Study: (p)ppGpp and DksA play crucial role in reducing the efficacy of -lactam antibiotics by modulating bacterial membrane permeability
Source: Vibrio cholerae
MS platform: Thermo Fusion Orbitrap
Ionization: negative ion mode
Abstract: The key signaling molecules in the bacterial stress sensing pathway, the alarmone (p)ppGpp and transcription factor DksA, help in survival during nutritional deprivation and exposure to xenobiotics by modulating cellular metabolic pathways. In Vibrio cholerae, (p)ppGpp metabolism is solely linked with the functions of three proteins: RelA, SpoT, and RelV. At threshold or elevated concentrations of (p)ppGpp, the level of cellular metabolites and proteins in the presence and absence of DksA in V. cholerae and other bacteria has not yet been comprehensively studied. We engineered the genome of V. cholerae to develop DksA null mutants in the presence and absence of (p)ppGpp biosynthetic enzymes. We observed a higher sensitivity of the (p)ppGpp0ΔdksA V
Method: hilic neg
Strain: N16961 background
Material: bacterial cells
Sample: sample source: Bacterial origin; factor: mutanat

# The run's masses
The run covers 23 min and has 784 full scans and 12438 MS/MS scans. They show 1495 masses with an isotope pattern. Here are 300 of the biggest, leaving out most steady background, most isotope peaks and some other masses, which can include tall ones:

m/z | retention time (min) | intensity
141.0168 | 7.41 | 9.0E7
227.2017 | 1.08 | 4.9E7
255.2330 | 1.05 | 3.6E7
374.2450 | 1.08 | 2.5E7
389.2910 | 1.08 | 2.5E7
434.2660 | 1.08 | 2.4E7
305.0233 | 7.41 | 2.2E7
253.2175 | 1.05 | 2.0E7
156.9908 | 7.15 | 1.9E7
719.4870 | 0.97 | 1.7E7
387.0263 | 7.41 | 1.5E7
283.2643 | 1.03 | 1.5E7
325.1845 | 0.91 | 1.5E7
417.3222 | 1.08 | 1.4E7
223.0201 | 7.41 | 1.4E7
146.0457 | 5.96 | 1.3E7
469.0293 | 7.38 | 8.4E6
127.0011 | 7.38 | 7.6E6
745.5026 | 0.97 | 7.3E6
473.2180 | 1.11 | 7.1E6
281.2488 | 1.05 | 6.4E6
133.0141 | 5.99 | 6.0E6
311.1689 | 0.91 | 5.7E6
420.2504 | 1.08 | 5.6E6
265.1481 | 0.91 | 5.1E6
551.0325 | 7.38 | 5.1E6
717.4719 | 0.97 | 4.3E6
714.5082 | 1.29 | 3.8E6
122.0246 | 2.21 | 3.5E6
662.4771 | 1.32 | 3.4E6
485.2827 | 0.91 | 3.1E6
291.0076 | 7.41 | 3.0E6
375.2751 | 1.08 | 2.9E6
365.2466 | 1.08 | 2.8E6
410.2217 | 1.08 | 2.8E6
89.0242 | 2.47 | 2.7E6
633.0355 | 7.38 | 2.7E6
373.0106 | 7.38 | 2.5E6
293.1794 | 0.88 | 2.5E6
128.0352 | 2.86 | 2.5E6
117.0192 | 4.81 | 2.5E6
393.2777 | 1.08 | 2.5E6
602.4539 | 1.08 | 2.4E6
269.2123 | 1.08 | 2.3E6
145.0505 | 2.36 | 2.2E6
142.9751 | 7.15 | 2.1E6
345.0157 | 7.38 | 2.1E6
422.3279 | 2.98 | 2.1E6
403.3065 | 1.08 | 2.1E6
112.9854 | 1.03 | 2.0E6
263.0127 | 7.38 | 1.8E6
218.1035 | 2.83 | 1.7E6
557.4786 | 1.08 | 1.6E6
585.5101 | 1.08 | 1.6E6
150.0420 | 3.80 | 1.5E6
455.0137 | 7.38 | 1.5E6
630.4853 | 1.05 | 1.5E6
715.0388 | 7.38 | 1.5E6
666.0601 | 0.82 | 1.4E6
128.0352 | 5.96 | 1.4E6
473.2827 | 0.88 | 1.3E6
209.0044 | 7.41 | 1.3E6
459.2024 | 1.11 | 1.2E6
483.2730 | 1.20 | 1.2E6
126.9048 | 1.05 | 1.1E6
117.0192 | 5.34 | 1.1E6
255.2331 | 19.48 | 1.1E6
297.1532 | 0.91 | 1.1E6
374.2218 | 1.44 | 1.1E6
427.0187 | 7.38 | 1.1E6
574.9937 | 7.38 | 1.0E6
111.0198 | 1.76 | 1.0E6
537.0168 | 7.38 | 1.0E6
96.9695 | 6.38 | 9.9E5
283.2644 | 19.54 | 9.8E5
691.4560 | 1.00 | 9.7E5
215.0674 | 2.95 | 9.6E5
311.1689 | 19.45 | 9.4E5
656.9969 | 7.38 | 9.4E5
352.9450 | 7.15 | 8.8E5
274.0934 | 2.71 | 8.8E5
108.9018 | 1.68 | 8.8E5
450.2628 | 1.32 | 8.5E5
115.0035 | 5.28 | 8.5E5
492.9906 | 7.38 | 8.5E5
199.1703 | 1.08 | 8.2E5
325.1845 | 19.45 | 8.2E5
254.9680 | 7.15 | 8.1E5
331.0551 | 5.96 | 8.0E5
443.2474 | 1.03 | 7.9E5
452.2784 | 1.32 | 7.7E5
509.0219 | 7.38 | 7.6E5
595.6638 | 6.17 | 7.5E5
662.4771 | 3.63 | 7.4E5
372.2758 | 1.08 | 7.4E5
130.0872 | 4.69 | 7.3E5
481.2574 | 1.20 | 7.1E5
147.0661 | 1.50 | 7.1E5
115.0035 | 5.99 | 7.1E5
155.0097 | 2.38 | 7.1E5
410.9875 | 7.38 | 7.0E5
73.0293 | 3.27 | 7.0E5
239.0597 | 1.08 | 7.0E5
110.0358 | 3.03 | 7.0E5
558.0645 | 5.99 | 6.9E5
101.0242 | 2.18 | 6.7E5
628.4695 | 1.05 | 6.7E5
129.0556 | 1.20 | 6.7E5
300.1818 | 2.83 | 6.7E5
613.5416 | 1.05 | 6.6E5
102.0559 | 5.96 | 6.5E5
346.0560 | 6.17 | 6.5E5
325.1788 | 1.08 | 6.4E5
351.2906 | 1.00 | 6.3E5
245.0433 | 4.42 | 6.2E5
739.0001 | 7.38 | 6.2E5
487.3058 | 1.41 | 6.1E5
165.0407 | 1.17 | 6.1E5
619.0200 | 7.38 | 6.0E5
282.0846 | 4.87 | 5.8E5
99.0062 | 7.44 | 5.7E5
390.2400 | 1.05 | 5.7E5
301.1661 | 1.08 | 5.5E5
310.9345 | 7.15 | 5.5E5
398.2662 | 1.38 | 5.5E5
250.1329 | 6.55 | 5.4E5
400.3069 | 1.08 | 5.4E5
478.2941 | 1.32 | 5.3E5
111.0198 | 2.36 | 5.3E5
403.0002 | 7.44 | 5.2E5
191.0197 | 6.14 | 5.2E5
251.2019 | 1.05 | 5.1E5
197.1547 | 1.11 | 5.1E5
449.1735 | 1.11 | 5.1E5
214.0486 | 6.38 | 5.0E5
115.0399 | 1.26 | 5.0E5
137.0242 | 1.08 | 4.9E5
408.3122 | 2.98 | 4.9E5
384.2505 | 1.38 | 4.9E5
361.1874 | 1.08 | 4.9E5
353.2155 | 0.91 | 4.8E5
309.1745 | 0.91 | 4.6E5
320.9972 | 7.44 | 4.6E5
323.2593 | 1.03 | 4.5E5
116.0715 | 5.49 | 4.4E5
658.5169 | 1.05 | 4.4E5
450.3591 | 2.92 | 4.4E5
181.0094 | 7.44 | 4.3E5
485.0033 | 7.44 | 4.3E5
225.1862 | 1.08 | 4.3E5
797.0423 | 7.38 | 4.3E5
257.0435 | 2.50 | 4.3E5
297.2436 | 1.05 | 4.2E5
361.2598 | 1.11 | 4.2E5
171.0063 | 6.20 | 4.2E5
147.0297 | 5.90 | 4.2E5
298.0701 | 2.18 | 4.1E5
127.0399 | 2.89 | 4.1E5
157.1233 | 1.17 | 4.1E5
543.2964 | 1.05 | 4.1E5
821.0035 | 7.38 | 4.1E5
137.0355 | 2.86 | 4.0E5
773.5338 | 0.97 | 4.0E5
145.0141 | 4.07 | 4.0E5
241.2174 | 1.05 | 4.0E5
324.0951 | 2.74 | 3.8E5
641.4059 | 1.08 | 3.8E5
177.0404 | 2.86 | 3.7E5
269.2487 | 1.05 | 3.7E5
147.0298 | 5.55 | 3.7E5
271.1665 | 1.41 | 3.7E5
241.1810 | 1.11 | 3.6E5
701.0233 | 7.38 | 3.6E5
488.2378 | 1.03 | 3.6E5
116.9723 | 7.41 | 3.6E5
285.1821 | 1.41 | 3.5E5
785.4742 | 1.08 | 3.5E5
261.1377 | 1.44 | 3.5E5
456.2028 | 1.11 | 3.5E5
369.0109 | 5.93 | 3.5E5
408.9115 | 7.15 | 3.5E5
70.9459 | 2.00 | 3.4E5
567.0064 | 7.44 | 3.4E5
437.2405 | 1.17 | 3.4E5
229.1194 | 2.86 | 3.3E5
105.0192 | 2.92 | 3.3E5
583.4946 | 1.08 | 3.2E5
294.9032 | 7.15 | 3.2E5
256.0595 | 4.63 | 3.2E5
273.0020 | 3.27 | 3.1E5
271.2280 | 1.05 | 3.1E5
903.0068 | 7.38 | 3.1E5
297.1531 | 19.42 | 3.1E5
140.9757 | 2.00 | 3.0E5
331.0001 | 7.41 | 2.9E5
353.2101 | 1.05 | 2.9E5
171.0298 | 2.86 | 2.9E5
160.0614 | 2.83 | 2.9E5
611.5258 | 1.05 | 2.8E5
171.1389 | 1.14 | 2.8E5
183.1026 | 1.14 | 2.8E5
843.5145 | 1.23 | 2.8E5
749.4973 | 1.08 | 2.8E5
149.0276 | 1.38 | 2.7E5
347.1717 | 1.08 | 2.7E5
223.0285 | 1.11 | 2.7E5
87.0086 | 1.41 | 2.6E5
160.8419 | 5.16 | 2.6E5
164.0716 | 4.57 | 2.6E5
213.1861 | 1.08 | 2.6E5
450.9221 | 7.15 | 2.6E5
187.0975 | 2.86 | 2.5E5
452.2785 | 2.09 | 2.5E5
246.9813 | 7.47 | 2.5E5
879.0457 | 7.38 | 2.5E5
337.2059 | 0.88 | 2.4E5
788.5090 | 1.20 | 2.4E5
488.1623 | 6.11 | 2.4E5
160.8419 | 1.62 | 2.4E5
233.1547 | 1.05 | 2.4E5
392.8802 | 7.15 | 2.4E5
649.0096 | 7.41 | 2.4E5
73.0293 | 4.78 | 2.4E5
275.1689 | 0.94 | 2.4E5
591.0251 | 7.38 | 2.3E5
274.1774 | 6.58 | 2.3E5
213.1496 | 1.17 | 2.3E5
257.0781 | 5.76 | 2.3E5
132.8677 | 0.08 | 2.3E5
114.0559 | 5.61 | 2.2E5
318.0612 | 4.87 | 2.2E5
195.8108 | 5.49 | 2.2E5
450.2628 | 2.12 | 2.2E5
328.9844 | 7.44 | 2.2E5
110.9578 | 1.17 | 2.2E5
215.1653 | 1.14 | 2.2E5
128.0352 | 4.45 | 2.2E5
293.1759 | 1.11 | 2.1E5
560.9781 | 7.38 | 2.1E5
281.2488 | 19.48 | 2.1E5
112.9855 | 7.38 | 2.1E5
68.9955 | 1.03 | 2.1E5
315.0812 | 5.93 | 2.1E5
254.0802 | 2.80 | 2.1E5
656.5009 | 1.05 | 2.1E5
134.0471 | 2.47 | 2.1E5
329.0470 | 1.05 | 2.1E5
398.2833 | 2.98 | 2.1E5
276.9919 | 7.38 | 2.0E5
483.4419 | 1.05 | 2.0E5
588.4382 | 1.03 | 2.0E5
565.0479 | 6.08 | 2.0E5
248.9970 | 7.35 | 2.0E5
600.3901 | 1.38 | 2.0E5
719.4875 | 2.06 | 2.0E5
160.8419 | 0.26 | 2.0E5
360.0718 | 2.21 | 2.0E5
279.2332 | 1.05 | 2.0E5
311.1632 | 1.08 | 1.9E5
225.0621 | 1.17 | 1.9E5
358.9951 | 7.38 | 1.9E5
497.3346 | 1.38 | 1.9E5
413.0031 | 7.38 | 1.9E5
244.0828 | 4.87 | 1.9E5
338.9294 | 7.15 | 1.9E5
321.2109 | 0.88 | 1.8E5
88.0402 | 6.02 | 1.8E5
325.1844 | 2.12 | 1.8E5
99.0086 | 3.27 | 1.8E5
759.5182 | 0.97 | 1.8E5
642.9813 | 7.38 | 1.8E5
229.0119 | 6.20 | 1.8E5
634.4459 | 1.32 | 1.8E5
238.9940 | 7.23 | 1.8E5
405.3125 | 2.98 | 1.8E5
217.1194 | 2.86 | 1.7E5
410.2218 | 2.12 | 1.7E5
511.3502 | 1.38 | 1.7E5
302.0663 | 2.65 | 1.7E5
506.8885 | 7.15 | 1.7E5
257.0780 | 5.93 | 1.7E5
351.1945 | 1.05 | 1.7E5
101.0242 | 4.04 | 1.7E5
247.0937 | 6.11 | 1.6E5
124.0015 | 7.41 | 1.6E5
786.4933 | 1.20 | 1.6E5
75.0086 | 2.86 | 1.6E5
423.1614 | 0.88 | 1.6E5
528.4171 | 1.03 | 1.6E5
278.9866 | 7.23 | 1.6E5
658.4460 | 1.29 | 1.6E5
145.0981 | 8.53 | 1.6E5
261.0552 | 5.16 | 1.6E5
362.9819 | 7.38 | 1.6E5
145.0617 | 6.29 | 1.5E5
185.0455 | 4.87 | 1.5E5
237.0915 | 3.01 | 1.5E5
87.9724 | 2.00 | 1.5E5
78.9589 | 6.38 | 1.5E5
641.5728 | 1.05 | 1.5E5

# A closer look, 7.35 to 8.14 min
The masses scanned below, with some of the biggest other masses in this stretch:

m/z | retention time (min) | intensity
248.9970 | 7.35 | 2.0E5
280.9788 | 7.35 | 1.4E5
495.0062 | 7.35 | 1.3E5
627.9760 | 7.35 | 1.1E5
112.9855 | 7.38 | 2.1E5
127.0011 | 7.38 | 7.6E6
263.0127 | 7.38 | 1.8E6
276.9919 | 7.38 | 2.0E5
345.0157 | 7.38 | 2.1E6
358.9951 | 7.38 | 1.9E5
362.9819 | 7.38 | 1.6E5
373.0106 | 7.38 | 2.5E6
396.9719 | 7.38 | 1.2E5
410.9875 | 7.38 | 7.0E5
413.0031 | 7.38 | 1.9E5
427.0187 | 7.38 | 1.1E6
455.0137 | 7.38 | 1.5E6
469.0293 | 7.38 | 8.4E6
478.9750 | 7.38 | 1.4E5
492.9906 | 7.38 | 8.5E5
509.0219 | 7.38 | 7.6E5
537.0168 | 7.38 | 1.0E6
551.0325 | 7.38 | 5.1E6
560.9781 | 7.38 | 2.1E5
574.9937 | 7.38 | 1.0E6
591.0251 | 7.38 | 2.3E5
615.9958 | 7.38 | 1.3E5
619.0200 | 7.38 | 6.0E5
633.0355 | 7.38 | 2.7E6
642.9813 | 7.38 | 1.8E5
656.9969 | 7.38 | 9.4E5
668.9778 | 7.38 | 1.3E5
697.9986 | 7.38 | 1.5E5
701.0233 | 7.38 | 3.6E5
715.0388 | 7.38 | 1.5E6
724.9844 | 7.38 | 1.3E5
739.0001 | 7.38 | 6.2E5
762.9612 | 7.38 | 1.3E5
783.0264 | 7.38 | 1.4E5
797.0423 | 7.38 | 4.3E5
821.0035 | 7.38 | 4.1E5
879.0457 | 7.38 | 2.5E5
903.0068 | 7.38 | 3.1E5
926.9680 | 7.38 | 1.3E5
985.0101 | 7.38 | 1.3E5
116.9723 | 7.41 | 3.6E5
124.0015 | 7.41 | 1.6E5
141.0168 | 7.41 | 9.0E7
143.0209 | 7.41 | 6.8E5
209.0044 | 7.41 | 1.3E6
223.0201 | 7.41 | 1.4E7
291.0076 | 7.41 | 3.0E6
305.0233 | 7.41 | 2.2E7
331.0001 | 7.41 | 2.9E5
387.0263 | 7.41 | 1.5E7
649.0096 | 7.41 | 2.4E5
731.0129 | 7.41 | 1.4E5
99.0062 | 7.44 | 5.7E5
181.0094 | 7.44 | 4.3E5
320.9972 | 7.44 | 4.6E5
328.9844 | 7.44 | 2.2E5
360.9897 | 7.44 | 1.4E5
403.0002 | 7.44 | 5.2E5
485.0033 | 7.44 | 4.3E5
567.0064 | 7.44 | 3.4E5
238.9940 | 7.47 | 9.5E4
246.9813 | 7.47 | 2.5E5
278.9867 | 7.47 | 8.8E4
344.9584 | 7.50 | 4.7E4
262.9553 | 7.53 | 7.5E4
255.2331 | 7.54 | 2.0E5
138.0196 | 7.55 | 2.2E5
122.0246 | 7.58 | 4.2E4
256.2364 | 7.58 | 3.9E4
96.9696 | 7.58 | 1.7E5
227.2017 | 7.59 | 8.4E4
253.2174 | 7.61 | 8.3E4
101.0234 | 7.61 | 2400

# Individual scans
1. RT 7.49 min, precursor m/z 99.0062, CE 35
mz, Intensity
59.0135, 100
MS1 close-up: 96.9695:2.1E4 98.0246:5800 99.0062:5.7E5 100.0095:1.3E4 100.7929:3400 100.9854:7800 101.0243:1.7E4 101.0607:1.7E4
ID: Reads as salt cluster ion (C2H4O3Na-). A better scan would help confirm this. (p = 0.95)

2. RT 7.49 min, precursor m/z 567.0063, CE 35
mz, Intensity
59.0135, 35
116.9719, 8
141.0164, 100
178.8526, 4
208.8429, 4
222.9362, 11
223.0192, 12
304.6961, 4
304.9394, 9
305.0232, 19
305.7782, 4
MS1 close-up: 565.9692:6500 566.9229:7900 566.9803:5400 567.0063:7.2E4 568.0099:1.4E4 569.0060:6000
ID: Reads as salt cluster ion (C12H21O16PNa5-). (p = 0.65)

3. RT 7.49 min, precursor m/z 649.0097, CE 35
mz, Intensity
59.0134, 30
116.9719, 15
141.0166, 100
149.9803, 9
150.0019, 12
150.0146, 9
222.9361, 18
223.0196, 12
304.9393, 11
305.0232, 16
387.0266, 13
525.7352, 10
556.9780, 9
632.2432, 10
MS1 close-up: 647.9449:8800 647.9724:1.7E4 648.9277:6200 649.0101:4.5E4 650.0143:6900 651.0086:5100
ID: Reads as salt cluster ion (C14H24O18PNa6-). (p = 0.87)

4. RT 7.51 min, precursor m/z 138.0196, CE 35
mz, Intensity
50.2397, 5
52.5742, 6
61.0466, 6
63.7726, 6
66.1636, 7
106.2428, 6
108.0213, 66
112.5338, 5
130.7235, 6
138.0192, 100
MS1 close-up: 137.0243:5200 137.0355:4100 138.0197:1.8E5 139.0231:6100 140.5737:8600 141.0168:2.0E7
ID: Composition C6H4NO3-; not identified further. A better scan would help confirm this.

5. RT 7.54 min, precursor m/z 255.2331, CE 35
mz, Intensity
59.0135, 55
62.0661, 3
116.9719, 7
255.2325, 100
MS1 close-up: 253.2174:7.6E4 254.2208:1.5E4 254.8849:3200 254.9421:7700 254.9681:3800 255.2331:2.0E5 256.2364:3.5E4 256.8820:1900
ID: C16H31O2-; most likely C16H32O2 as [M-H]-. No structure assigned. (p = 0.74).
Structure candidates for C16H32O2 [M-H]-, most likely first:
  tetradecan-2-yl acetate, CCCCCCCCCCCCC(C)OC(C)=O: 0.05
  Tetradecyl acetate, CCCCCCCCCCCCCCOC(C)=O: 0.04
  tetradecan-6-yl acetate, CCCCCCCCC(CCCCC)OC(C)=O: 0.04
  tetradecan-7-yl acetate, CCCCCCCC(CCCCCC)OC(C)=O: 0.04
  other: 0.83
Peaks:
  m/z 255.2325 precursor
  m/z 59.0135 C2H3O2-

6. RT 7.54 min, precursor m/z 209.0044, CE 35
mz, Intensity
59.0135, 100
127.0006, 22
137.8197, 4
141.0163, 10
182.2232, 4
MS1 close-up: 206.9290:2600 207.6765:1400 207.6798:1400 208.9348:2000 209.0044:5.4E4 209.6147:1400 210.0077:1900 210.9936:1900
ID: Reads as salt cluster ion (C5H7O6Na2-). (p = 0.97)

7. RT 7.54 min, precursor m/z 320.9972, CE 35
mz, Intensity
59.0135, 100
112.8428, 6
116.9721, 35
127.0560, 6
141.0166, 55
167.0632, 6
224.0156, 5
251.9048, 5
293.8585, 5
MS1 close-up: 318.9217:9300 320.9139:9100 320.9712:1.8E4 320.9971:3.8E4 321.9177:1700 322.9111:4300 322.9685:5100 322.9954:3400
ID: Reads as salt cluster ion (C8H12O8Na2K-). (p = 0.97)

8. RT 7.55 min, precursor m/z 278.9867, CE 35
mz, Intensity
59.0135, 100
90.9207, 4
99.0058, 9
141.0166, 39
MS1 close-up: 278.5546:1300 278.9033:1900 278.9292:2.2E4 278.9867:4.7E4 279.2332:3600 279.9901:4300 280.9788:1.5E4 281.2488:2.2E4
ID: Reads as salt cluster ion (C4H10O9PNa2-). (p = 0.97)

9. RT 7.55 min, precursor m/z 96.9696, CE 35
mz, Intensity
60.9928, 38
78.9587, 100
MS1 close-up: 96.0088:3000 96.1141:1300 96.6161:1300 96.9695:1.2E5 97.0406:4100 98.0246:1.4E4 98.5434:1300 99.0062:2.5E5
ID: Composition H2O4P-; not identified further. Possibly formed in the source. (p = 0.97).
Peaks:
  m/z 78.9587 O3P-

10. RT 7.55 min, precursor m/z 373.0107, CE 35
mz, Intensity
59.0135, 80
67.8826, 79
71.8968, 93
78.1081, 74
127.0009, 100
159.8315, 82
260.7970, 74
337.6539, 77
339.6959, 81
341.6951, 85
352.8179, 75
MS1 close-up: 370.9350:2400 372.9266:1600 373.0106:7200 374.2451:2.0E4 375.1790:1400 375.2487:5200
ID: Likely inorganic or metal-containing ion. (p = 0.65)

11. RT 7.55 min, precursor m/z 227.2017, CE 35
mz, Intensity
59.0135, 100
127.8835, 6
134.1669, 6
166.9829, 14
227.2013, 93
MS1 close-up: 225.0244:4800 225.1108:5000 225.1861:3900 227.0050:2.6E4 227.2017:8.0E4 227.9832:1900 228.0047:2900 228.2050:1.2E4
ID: C14H27O2-; most likely C14H28O2 as [M-H]-. No structure assigned. (p = 0.82).
Structure candidates for C14H28O2 [M-H]-, most likely first:
  Dodecyl acetate, CCCCCCCCCCCCOC(C)=O: 0.25
  dodecan-6-yl acetate, CCCCCCC(CCCCC)OC(C)=O: 0.03
  other: 0.72
Peaks:
  m/z 227.2013 precursor
  m/z 59.0135 C2H3O2-

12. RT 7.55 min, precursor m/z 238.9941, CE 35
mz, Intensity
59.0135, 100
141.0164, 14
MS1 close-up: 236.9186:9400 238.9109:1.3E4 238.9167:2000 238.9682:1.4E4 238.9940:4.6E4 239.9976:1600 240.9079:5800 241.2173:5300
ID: Reads as salt cluster ion (C4H9O8PNa-). (p = 0.97)

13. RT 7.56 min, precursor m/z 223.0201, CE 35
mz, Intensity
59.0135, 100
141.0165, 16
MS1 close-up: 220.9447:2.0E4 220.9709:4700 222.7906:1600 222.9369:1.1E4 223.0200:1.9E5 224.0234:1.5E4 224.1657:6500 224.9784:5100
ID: Reads as salt cluster ion (C6H9O6Na2-). (p = 0.97)

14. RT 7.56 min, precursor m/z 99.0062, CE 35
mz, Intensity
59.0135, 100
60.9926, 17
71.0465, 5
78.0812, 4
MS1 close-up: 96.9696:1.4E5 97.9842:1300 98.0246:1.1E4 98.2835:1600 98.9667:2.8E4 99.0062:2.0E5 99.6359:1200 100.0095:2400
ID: Reads as salt cluster ion (C2H4O3Na-). A better scan would help confirm this. (p = 0.95)

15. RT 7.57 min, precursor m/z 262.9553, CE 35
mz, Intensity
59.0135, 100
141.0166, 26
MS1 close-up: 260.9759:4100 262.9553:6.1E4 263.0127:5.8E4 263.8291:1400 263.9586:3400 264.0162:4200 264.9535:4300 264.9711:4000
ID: Reads as salt cluster ion (C4H4O6ClF3Na-). (p = 0.97)

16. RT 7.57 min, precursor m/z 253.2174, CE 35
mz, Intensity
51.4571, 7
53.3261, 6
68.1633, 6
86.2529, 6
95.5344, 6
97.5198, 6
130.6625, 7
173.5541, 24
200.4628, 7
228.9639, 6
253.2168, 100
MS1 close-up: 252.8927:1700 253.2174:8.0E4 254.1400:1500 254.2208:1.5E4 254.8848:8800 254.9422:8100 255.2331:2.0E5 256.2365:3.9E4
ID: Tentative composition C16H29O2-. A better scan would help confirm this.

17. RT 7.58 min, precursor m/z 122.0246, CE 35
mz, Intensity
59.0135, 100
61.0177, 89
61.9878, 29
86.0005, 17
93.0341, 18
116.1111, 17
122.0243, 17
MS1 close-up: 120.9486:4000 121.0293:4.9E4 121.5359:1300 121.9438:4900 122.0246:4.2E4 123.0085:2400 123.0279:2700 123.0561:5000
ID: Composition C6H4NO2-; not identified further. A better scan would help confirm this.

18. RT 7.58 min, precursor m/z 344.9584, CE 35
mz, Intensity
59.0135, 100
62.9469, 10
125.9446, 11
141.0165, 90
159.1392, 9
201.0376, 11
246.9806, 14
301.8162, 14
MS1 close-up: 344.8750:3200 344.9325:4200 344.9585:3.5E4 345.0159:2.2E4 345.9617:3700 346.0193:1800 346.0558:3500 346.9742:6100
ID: Precursor loses H3PO4 to 246.9806. No confident formula. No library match.

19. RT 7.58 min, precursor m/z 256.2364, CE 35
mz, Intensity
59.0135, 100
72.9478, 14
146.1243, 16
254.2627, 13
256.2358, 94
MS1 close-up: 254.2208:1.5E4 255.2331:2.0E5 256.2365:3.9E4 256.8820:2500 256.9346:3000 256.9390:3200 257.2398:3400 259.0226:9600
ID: C16H31O2-; most likely C16H32O2 as [M-H]-. No structure assigned. What was isolated is the M+1 isotope of that ion. (p = 0.74)

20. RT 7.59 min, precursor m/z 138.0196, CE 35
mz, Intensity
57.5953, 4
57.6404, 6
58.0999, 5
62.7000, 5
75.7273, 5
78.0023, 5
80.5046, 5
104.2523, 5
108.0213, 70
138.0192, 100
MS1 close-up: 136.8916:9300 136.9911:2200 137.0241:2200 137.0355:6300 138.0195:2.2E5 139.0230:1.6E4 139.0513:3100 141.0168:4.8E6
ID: Composition C6H4NO3-; not identified further. A better scan would help confirm this.

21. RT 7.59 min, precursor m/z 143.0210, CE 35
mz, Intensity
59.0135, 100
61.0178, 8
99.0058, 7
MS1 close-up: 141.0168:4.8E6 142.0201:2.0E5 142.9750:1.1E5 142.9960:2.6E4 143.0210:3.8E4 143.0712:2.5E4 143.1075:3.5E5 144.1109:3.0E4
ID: Tentative composition C3H3N4O3-. (p = 0.58) The spectrum may be mixed.

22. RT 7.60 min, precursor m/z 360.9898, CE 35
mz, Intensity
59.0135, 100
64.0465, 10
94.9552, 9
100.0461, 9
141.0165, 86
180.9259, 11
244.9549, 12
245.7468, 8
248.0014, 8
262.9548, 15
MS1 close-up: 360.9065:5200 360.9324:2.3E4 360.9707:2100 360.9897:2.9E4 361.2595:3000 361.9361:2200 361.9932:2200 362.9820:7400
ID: Reads as salt cluster ion (C6H13O11PNa3-). (p = 0.93) The spectrum may be mixed.

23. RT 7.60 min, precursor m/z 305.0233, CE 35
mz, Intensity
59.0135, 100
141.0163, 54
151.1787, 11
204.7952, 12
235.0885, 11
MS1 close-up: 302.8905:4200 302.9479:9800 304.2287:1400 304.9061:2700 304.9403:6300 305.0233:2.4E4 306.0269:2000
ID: Reads as salt cluster ion (C8H12O8Na3-). A better scan would help confirm this. (p = 0.95)

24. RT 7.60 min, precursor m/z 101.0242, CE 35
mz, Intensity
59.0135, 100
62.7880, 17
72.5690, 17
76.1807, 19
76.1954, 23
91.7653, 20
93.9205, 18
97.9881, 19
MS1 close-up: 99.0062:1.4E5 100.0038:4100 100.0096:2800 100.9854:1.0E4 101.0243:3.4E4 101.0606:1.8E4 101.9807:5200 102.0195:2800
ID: Composition C4H5O3-; not identified further. A better scan would help confirm this. Some main peaks are unassigned, so the spectrum may be mixed.

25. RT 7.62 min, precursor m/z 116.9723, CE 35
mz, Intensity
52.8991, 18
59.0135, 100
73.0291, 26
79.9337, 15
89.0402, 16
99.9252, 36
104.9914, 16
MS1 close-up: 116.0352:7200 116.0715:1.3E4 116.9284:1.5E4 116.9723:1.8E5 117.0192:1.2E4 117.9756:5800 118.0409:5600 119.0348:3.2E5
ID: No confident formula. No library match.

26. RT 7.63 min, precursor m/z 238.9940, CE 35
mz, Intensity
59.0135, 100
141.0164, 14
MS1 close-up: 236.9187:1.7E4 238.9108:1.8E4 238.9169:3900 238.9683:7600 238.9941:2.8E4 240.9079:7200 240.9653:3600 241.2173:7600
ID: Reads as salt cluster ion (C4H9O8PNa-). (p = 0.97) The spectrum may be mixed.

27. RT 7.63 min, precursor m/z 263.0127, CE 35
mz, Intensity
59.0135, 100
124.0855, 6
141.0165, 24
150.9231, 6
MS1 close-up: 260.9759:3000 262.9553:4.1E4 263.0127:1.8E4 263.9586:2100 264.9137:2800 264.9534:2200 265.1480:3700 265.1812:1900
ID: Reads as salt cluster ion (C6H10O7Na3-). A better scan would help confirm this. (p = 0.95) The spectrum may be mixed.

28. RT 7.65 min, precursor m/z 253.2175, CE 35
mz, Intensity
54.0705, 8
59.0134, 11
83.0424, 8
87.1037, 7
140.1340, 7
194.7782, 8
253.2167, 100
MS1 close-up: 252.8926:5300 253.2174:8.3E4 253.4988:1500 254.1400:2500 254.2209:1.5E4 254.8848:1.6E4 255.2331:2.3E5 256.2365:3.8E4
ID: Tentative composition C16H29O2-.

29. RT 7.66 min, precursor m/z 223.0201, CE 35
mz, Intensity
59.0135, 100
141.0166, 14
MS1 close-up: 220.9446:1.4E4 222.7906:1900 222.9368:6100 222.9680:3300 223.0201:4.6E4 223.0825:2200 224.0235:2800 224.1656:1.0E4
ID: Reads as salt cluster ion (C6H9O6Na2-). A better scan would help confirm this. (p = 0.95)

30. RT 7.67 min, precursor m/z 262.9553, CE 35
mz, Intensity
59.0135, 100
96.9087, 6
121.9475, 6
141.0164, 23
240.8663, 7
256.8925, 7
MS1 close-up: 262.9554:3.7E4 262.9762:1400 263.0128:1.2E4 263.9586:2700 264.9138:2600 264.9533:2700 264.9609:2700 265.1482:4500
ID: Reads as salt cluster ion (C4H6O8ClNa2-). A better scan would help confirm this. (p = 0.95)

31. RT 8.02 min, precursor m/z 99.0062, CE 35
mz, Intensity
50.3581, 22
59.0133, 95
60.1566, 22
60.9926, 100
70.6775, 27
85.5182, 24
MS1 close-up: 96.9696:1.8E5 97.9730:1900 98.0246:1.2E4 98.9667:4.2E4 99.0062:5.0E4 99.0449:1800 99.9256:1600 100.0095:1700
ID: Reads as salt cluster ion (C2H4O3Na-). A better scan would help confirm this. (p = 0.95) The spectrum may be mixed.

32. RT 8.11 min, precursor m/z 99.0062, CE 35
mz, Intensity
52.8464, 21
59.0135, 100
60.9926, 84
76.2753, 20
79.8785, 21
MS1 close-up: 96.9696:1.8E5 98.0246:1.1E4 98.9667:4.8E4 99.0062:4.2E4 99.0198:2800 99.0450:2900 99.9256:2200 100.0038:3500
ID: Reads as salt cluster ion (C2H4O3Na-). A better scan would help confirm this. (p = 0.95) The spectrum may be mixed.

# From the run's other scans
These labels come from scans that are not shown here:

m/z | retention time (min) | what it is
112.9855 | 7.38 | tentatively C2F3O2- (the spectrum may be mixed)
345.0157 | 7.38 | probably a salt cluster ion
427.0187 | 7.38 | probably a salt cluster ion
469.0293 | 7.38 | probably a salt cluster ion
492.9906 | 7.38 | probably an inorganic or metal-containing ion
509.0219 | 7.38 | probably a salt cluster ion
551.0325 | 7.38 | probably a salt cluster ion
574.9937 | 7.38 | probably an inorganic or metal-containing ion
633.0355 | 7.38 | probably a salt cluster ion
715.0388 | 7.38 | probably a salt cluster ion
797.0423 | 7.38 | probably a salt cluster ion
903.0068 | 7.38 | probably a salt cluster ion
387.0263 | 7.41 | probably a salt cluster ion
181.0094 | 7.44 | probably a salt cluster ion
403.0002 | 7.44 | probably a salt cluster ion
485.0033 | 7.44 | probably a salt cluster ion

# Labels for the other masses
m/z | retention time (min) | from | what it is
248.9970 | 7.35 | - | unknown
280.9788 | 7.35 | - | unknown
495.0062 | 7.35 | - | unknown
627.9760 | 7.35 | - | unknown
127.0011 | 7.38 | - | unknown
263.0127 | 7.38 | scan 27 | probably a salt cluster ion
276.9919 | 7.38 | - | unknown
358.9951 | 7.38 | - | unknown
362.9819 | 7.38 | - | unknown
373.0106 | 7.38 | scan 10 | probably an inorganic or metal-containing ion
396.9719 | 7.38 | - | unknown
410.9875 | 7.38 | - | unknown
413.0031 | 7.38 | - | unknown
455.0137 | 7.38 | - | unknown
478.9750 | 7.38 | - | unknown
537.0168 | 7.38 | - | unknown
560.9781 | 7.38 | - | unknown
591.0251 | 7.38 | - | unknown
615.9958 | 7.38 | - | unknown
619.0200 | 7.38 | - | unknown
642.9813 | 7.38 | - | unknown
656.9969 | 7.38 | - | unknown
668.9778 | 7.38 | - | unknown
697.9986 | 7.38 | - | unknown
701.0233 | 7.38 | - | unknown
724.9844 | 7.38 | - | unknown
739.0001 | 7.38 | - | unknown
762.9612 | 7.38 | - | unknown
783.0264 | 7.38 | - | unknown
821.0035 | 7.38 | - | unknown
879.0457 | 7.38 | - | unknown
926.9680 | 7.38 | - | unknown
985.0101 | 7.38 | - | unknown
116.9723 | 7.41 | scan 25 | unknown
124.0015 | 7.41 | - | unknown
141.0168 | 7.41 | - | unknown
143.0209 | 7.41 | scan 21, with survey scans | probably an isotope peak of 141.0168, and not the ion that its scan alone suggests
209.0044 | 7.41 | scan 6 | probably a salt cluster ion
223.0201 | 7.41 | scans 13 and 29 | probably a salt cluster ion
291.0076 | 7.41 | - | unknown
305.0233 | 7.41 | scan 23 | probably a salt cluster ion
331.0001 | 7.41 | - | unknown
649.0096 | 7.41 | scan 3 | probably a salt cluster ion
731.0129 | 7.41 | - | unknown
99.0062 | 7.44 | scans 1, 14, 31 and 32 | probably a salt cluster ion
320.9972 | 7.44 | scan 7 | probably a salt cluster ion
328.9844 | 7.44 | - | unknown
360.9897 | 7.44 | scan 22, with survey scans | probably an isotope peak of 358.9951
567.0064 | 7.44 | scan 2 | probably a salt cluster ion
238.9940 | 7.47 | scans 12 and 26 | probably a salt cluster ion
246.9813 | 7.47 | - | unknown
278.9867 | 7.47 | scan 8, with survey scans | probably an isotope peak of 276.9919
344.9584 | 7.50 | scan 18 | unknown
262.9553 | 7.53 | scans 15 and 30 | probably a salt cluster ion
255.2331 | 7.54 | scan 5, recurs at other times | probably C16H32O2 [M-H]- (perhaps background, or a peak's tail)
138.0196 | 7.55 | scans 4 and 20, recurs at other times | probably C6H4NO3- (perhaps background, or a peak's tail)
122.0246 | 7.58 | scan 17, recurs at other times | probably C6H4NO2- (perhaps background, or a peak's tail)
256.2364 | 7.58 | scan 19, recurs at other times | perhaps an isotope peak of C16H31O2- (perhaps background, or a peak's tail)
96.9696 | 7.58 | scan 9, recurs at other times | probably H2O4P- (perhaps background, or a peak's tail)
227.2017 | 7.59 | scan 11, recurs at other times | probably C14H28O2 [M-H]- (perhaps background, or a peak's tail)
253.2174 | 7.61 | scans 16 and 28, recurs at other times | tentatively C16H29O2- (perhaps background, or a peak's tail)
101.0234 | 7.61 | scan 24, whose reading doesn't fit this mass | unknown